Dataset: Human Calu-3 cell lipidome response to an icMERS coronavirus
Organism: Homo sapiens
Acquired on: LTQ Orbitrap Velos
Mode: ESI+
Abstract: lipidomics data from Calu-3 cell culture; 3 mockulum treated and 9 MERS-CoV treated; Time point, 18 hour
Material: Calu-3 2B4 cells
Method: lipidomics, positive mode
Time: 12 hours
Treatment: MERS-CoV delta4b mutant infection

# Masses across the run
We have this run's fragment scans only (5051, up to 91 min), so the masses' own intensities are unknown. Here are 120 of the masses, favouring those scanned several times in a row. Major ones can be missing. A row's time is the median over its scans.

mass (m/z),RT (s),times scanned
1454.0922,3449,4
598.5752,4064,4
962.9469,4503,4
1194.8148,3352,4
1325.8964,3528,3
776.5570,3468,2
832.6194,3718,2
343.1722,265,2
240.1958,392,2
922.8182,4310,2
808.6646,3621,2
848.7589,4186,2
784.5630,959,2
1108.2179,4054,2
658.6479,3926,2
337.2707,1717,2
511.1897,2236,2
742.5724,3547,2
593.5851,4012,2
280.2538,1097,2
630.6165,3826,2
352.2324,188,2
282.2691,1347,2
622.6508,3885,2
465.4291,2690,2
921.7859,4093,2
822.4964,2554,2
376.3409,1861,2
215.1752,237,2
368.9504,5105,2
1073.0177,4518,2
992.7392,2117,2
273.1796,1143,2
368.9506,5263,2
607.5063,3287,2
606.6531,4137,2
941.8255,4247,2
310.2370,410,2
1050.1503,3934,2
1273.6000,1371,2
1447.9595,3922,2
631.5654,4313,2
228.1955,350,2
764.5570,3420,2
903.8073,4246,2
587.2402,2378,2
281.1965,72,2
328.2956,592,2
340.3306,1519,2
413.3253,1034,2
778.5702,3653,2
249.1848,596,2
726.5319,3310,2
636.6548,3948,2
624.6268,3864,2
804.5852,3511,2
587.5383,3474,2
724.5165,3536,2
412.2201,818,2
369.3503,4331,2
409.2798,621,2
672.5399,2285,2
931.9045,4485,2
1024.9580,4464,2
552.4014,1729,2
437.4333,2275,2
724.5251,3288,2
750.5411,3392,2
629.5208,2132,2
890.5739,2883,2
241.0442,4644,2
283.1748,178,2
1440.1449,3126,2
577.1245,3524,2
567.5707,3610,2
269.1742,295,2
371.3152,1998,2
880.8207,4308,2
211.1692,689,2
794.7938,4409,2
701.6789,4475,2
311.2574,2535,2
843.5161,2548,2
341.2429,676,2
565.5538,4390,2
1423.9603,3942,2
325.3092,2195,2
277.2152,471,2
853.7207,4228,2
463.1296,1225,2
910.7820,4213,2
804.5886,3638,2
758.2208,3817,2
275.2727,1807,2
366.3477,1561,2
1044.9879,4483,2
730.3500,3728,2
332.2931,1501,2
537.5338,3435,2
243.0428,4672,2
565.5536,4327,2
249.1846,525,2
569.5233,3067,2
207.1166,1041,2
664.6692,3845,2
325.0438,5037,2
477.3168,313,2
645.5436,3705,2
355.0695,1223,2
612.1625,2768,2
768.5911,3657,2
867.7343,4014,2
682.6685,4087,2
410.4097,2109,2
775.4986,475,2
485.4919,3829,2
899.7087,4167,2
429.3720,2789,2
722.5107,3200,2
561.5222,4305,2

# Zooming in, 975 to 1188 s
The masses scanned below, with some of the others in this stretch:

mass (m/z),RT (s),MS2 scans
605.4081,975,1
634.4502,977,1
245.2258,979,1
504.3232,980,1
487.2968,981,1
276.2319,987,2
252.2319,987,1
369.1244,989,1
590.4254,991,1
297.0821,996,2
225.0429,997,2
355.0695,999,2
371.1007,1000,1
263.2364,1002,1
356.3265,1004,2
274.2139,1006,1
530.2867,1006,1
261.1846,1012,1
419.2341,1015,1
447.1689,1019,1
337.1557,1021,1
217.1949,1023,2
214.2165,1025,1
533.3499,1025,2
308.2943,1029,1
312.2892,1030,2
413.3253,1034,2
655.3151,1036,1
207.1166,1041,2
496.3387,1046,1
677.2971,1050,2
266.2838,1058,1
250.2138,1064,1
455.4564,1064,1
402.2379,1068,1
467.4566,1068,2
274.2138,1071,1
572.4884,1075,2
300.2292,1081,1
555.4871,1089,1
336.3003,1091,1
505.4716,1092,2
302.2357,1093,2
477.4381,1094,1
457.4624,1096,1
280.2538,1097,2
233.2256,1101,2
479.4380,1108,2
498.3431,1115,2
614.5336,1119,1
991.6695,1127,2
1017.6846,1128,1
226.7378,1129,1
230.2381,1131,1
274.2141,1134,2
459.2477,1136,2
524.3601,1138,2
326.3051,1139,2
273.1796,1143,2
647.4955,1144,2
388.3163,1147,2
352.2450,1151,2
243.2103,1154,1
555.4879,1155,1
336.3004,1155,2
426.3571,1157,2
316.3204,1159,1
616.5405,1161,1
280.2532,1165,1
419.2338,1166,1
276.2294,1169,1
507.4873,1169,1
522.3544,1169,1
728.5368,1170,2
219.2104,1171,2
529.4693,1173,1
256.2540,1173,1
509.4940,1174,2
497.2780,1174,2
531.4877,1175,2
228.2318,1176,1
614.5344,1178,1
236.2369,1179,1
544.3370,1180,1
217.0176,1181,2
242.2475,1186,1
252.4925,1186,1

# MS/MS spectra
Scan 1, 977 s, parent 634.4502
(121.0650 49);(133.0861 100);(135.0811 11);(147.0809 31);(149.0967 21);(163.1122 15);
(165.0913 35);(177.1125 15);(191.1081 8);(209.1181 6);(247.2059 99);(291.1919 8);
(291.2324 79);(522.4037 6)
[M+NH4]+ of C33H60O10; best candidate, uncertain: Nonoxynol-9, CCCCCCCCCc1ccc(OCCOCCOCCOCCOCCOCCOCCOCCOCCO)cc1. Class: Phenol ethers.
Fragment ions:
- m/z 121.0650 C8H9O+
- m/z 133.0861 C6H13O3+
- m/z 135.0811 C9H11O+
- m/z 147.0809 C10H11O+
- m/z 149.0967 C10H13O+
- m/z 163.1122 C11H15O+
- m/z 165.0913 C10H13O2+
- m/z 177.1125 C8H17O4+
- m/z 209.1181 C12H17O3+
- m/z 247.2059 C17H27O+
- m/z 291.2324 C19H31O2+
Candidates for C33H60O10 [M+NH4]+, with the chance of each:
- Nonoxynol-9, CCCCCCCCCc1ccc(OCCOCCOCCOCCOCCOCCOCCOCCOCCO)cc1: 0.51
- CCC(C)CCC(CC)c1ccc(OCCOCCOCCOCCOCCOCCOCCOCCOCCO)cc1: 0.07
- CCC(C)CC(C)(CC)c1ccc(OCCOCCOCCOCCOCCOCCOCCOCCOCCO)cc1: 0.06
- CCCCCCC(C)(C)c1ccc(OCCOCCOCCOCCOCCOCCOCCOCCOCCO)cc1: 0.05
- none of these: 0.31

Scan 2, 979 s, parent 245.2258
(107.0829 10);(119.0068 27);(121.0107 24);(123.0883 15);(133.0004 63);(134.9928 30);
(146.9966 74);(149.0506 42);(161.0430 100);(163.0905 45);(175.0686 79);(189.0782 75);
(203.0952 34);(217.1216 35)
Composition C18H29+; not identified further. This scan alone may not settle the call. Some main peaks are unassigned, so the spectrum may be mixed.

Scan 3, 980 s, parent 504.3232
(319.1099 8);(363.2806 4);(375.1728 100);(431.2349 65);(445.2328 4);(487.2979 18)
Ion formula probably C29H47NO4P+.
Fragment ions:
- m/z 319.1099 C17H20O4P+
- m/z 375.1728 C21H28O4P+
- m/z 431.2349 C25H36O4P+ loss of C4H11N
- m/z 487.2979 C29H44O4P+ loss of NH3
Candidates for C29H43O4P [M+NH4]+, with the chance of each:
- CC(C)(C)c1cc2c(c(C(C)(C)C)c1)OP(=O)(O)Oc1c(cc(C(C)(C)C)cc1C(C)(C)C)C2: 0.47
- none of these: 0.53

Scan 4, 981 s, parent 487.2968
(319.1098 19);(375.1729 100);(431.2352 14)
[M+H]+ of C29H43O4P; best candidate, uncertain: CC(C)(C)c1cc2c(c(C(C)(C)C)c1)OP(=O)(O)Oc1c(cc(C(C)(C)C)cc1C(C)(C)C)C2.
Fragment ions:
- m/z 319.1098 C17H20O4P+
- m/z 375.1729 C21H28O4P+
- m/z 431.2352 C25H36O4P+ loss of C4H8
Candidates for C29H43O4P [M+H]+, with the chance of each:
- CC(C)(C)c1cc2c(c(C(C)(C)C)c1)OP(=O)(O)Oc1c(cc(C(C)(C)C)cc1C(C)(C)C)C2: 0.54
- CC(C)(C)c1ccc2c(C(C)(C)C)c1Cc1c(C(C)(C)C)ccc(c1C(C)(C)C)OP(=O)(O)O2: 0.04
- COP1(=O)Oc2c(cc(C(C)(C)C)cc2C(C)(C)C)-c2cc(C(C)(C)C)cc(C(C)(C)C)c2O1: 0.04
- CC(C)(C)c1cc2c(c(C(C)(C)C)c1)Cc1c(cc(C(C)(C)C)cc1C(C)(C)C)OP(=O)(O)O2: 0.04
- none of these: 0.34

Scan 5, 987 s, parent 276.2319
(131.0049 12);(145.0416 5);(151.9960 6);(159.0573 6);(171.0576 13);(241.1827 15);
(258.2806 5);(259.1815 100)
Composition C18H30NO+; not identified further. This scan alone may not settle the call. Some main peaks are unassigned, so the spectrum may be mixed.

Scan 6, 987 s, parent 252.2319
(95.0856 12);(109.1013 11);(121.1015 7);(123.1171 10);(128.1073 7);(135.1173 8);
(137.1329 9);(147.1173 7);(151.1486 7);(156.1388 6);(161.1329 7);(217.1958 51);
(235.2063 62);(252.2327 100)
Ion C16H30NO+, likely [M+H]+ of C16H29NO; structure open. Class: Fatty Acyls.
Fragment ions:
- m/z 95.0856 C7H11+
- m/z 109.1013 C8H13+
- m/z 121.1015 C9H13+
- m/z 123.1171 C9H15+
- m/z 128.1073 C7H14NO+
- m/z 135.1173 C10H15+
- m/z 137.1329 C10H17+
- m/z 151.1486 C11H19+
- m/z 156.1388 C9H18NO+ loss of C7H12
- m/z 217.1958 C16H25+ loss of H2O + NH3
- m/z 235.2063 C16H27O+ loss of NH3
- m/z 252.2327 C16H30NO+ precursor

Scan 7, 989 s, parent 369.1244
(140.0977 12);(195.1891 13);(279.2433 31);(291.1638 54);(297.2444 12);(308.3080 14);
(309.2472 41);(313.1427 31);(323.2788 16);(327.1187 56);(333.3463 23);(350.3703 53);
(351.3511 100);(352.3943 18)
Ion formula probably C21H22O4P+. This scan alone may not settle the call. Some main peaks are unassigned, so the spectrum may be mixed.

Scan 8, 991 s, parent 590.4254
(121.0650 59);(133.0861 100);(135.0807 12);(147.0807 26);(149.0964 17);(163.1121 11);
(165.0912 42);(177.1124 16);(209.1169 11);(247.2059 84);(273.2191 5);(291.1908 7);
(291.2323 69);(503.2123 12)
[M+NH4]+ of C31H56O9; a weak lead is CCCCCCCCCc1ccc(OCCOCCOCCOCCOCCOCCOCCOCCO)cc1 or something close to it.
Fragment ions:
- m/z 121.0650 C8H9O+
- m/z 135.0807 C9H11O+
- m/z 147.0807 C10H11O+
- m/z 149.0964 C10H13O+
- m/z 163.1121 C11H15O+
- m/z 165.0912 C10H13O2+
- m/z 209.1169 C12H17O3+
- m/z 247.2059 C17H27O+
- m/z 291.2323 C19H31O2+
Candidates for C31H56O9 [M+NH4]+, with the chance of each:
- CCCCCCCCCc1ccc(OCCOCCOCCOCCOCCOCCOCCOCCO)cc1: 0.48
- CCC(C)CCC(CC)c1ccc(OCCOCCOCCOCCOCCOCCOCCOCCO)cc1: 0.04
- CCCCCCC(C)(C)c1ccc(OCCOCCOCCOCCOCCOCCOCCOCCO)cc1: 0.04
- CCCCC(CCCC)c1ccc(OCCOCCOCCOCCOCCOCCOCCOCCO)cc1: 0.03
- none of these: 0.41

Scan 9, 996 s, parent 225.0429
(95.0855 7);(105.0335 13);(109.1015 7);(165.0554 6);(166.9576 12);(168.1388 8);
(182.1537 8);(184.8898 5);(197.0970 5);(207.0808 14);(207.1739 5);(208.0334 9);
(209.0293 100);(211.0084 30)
No formula scored well. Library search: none.

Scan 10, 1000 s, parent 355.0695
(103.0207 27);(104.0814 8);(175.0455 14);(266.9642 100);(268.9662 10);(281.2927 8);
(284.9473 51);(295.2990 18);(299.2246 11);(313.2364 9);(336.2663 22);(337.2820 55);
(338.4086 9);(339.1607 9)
Likely siloxane background ion. This scan alone may not settle the call.

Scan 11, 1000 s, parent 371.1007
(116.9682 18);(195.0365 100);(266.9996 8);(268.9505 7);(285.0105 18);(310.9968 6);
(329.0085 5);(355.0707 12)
Likely siloxane background ion. This scan alone may not settle the call.

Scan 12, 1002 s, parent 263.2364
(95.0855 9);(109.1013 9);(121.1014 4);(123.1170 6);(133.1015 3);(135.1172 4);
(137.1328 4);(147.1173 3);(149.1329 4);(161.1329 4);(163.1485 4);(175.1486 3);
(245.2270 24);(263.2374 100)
Likely the lipid FA 18:2 (C18H32O2, [M+H-H2O]+).
Fragment ions:
- m/z 95.0855 C7H11+
- m/z 109.1013 C8H13+
- m/z 121.1014 C9H13+
- m/z 123.1170 C9H15+
- m/z 133.1015 C10H13+
- m/z 135.1172 C10H15+
- m/z 137.1328 C10H17+
- m/z 147.1173 C11H15+
- m/z 149.1329 C11H17+
- m/z 161.1329 C12H17+
- m/z 163.1485 C12H19+
- m/z 175.1486 C13H19+ loss of C5H12O
- m/z 245.2270 C18H29+ loss of H2O
- m/z 263.2374 C18H31O+ precursor

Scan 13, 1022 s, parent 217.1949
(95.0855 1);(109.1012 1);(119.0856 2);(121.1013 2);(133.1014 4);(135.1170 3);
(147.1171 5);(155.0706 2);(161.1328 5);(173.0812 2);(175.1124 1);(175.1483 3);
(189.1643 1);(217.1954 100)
Composition C16H25+; not identified further.
Fragment ions:
- m/z 95.0855 C7H11+
- m/z 109.1012 C8H13+
- m/z 119.0856 C9H11+ loss of C7H14
- m/z 121.1013 C9H13+ loss of C7H12
- m/z 133.1014 C10H13+ loss of C6H12
- m/z 135.1170 C10H15+ loss of C6H10
- m/z 147.1171 C11H15+ loss of C5H10
- m/z 161.1328 C12H17+ loss of C4H8
- m/z 175.1483 C13H19+ loss of C3H6
- m/z 189.1643 C14H21+ loss of C2H4
- m/z 217.1954 C16H25+ precursor

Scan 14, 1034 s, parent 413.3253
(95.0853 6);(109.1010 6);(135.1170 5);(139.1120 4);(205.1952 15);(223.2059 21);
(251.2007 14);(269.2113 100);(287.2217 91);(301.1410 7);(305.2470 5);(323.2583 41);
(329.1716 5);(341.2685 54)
Ion formula probably C24H45O5+.
Fragment ions:
- m/z 95.0853 C7H11+
- m/z 109.1010 C8H13+
- m/z 135.1170 C10H15+
- m/z 139.1120 C9H15O+
- m/z 205.1952 C15H25+
- m/z 223.2059 C15H27O+
- m/z 251.2007 C16H27O2+
- m/z 269.2113 C16H29O3+
- m/z 287.2217 C16H31O4+
- m/z 323.2583 C20H35O3+ loss of C4H10O2
- m/z 341.2685 C20H37O4+ loss of C4H8O

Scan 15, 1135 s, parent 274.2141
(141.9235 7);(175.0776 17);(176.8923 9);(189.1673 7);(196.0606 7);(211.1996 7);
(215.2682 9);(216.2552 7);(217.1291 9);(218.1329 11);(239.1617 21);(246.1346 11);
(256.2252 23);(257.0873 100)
Ion formula probably C16H29NNaO+. This ion alone may not settle the call. Some main peaks are unassigned, so the spectrum may be mixed.

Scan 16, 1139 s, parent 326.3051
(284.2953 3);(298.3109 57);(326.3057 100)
Composition C20H40NO2+; not identified further.
Fragment ions:
- m/z 284.2953 C18H38NO+ loss of C2H2O
- m/z 298.3109 C19H40NO+ loss of CO
- m/z 326.3057 C20H40NO2+ precursor

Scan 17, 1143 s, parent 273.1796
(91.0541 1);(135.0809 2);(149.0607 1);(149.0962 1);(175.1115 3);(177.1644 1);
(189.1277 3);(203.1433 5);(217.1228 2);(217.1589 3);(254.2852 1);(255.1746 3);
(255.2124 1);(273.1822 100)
No formula scored well. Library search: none.

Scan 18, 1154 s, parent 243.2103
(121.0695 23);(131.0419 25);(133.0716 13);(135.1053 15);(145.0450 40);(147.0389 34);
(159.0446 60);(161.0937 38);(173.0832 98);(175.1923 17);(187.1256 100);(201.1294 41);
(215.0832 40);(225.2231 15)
Composition C18H27+; not identified further. This scan alone may not settle the call. Some main peaks are unassigned, so the spectrum may be mixed.

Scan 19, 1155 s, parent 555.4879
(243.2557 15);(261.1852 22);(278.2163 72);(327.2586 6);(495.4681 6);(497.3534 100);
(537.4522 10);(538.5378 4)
Ion formula probably C36H63N2O2+. This ion alone may not settle the call. Some main peaks are unassigned, so the spectrum may be mixed.

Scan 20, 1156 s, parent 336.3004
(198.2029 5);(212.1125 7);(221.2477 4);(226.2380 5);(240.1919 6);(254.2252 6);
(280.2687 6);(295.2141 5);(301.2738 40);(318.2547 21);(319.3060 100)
Ion formula probably C20H38N3O+. This scan alone may not settle the call. Some main peaks are unassigned, so the spectrum may be mixed.

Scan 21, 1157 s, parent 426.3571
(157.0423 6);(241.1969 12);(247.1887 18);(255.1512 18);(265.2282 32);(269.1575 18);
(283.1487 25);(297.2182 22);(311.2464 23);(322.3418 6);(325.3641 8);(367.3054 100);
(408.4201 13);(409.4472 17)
Composition C25H48NO4+; not identified further. This scan alone may not settle the call.

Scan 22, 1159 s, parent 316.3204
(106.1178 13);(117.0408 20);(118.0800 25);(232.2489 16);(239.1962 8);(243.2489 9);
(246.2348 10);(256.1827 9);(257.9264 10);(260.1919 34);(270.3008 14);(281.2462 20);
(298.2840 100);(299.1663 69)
Ion formula probably C19H42NO2+. Some main peaks are unassigned, so the spectrum may be mixed.

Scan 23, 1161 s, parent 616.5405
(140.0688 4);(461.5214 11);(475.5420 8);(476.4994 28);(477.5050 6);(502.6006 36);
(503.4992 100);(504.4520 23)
Likely inorganic or metal-containing ion. This scan alone may not settle the call.

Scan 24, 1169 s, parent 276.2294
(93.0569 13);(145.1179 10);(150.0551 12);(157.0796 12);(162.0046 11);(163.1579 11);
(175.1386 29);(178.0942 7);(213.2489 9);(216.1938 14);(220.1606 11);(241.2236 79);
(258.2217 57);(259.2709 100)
Composition C16H31NNaO+; not identified further. This ion alone may not settle the call. Some main peaks are unassigned, so the spectrum may be mixed.

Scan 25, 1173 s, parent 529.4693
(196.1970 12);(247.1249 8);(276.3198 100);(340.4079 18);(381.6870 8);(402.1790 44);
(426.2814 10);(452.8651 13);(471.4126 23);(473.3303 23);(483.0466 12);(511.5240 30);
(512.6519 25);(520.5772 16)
Ion formula probably C32H62N2NaO2+. This ion alone may not settle the call. Some main peaks are unassigned, so the spectrum may be mixed.

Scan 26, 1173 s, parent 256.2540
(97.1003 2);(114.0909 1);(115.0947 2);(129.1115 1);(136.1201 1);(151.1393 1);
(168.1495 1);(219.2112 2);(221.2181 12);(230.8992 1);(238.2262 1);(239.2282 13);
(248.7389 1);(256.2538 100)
Neutral losses: NH3 to 239.2282, H2O + NH3 to 221.2181. No formula scored well. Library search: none.

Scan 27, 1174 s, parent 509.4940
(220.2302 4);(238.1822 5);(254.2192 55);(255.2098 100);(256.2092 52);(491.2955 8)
Ion formula probably C32H63N2O2+. The selected precursor is its M+2 isotope peak.

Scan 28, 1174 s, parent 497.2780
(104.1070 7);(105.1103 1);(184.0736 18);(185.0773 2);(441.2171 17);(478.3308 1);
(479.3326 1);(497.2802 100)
Neutral losses: C4H8 to 441.2171. Fragments with one fitting formula: 104.1070 C5H14NO+. Often a marker: 104.1070 (choline); isomers are possible. No formula scored well. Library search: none.

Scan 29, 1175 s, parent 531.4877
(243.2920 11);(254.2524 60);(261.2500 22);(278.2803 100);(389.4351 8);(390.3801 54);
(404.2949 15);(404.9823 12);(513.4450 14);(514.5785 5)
Ion formula probably C34H63N2O2+. This scan alone may not settle the call. Some main peaks are unassigned, so the spectrum may be mixed.

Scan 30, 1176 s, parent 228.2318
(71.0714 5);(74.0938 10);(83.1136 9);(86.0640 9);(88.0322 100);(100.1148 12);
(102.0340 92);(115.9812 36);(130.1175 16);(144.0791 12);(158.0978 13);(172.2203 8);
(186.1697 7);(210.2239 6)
Ion formula probably C14H30NO+.

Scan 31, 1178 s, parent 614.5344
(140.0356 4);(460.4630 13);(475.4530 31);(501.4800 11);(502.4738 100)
Ion formula probably C36H72NO6+. This scan alone may not settle the call.
Fragment ions:
- m/z 502.4738 C34H62O2+•

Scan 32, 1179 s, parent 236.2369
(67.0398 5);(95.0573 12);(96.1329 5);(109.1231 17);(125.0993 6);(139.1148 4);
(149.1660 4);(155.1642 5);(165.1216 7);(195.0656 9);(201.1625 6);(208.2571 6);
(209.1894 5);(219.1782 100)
Ion formula probably C16H30N+. This ion alone may not settle the call. Some main peaks are unassigned, so the spectrum may be mixed.

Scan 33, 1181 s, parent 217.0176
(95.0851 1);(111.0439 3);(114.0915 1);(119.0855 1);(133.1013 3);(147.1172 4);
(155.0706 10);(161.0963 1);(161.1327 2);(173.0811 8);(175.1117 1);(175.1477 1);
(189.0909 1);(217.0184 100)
Fragments with one fitting formula: 111.0439 C6H7O2+. No formula scored well. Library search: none.

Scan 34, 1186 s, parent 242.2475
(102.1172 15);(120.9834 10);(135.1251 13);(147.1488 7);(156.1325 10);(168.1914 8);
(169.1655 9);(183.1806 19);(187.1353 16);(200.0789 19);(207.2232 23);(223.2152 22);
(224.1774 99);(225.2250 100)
Ion formula probably C15H32NO+. This scan alone may not settle the call. Some main peaks are unassigned, so the spectrum may be mixed.

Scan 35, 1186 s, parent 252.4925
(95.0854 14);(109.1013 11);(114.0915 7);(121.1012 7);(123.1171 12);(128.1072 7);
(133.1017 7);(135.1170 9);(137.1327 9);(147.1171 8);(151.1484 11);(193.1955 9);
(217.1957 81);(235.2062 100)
No formula scored well. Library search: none.

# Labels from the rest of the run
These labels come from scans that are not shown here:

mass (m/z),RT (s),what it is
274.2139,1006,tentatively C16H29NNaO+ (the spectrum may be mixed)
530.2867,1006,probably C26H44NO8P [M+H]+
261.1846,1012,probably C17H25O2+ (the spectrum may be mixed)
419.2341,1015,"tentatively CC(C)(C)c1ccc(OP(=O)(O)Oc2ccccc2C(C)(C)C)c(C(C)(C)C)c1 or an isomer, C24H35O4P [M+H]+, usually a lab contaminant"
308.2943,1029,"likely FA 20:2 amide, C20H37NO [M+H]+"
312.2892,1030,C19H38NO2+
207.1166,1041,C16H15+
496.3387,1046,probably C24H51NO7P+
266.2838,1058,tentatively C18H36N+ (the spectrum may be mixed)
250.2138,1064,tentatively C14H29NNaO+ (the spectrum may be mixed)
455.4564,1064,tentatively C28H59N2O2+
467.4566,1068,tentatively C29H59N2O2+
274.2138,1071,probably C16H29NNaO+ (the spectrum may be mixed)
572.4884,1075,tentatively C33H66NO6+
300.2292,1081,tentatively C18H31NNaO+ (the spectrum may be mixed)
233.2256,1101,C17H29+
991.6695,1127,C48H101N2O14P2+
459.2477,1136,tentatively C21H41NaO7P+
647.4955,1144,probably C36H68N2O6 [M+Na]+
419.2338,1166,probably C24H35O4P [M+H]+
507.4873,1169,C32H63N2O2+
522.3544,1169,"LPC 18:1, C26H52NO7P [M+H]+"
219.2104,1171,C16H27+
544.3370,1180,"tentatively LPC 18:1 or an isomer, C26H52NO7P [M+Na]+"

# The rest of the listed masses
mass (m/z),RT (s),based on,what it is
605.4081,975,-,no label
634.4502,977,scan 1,"tentatively Nonoxynol-9, C33H60O10 [M+NH4]+, usually a lab contaminant"
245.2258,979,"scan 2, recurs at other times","probably C18H29+ (the spectrum may be mixed) (perhaps background, or a peak's tail)"
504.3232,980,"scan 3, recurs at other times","tentatively C29H47NO4P+ (perhaps background, or a peak's tail)"
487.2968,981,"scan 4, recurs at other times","tentatively CC(C)(C)c1cc2c(c(C(C)(C)C)c1)OP(=O)(O)Oc1c(cc(C(C)(C)C)cc1C(C)(C)C)C2, C29H43O4P [M+H]+, usually a lab contaminant (perhaps background, or a peak's tail)"
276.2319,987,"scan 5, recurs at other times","probably C18H30NO+ (the spectrum may be mixed) (perhaps background, or a peak's tail)"
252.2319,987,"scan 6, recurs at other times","probably C16H29NO [M+H]+ (perhaps background, or a peak's tail)"
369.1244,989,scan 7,tentatively C21H22O4P+ (the spectrum may be mixed)
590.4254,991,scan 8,"tentatively CCCCCCCCCc1ccc(OCCOCCOCCOCCOCCOCCOCCOCCO)cc1 or an isomer, C31H56O9 [M+NH4]+, usually a lab contaminant"
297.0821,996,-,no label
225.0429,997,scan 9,no label
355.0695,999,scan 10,probably a siloxane background ion
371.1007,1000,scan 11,probably a siloxane background ion
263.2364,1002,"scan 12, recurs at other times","likely FA 18:2, C18H32O2 [M+H-H2O]+ (perhaps background, or a peak's tail)"
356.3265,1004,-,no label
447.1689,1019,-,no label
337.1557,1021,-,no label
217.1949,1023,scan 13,C16H25+
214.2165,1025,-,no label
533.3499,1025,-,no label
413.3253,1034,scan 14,tentatively C24H45O5+
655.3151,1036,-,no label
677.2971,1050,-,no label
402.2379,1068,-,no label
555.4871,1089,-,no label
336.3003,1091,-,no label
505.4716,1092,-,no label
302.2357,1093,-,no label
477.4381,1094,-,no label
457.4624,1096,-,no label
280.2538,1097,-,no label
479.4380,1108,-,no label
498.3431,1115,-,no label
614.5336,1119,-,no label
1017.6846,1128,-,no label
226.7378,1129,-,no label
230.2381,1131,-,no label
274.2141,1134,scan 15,tentatively C16H29NNaO+ (the spectrum may be mixed)
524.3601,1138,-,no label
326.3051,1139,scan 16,C20H40NO2+
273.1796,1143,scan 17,no label
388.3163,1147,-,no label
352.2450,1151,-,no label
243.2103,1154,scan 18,probably C18H27+ (the spectrum may be mixed)
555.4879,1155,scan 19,tentatively C36H63N2O2+ (the spectrum may be mixed)
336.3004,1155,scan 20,tentatively C20H38N3O+ (the spectrum may be mixed)
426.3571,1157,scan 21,probably C25H48NO4+
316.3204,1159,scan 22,tentatively C19H42NO2+ (the spectrum may be mixed)
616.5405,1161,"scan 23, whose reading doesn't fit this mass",no label
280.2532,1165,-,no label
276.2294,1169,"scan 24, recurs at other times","probably C16H31NNaO+ (the spectrum may be mixed) (perhaps background, or a peak's tail)"
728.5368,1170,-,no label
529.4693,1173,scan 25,tentatively C32H62N2NaO2+ (the spectrum may be mixed)
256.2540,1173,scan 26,no label
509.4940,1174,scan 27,perhaps an isotope peak of C32H63N2O2+
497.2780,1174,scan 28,no label
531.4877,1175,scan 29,tentatively C34H63N2O2+ (the spectrum may be mixed)
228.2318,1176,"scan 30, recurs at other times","tentatively C14H30NO+ (perhaps background, or a peak's tail)"
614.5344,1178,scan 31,tentatively C36H72NO6+
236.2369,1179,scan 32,tentatively C16H30N+ (the spectrum may be mixed)
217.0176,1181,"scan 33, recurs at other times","no label (perhaps background, or a peak's tail)"
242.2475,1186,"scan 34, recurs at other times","tentatively C15H32NO+ (the spectrum may be mixed) (perhaps background, or a peak's tail)"
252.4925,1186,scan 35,no label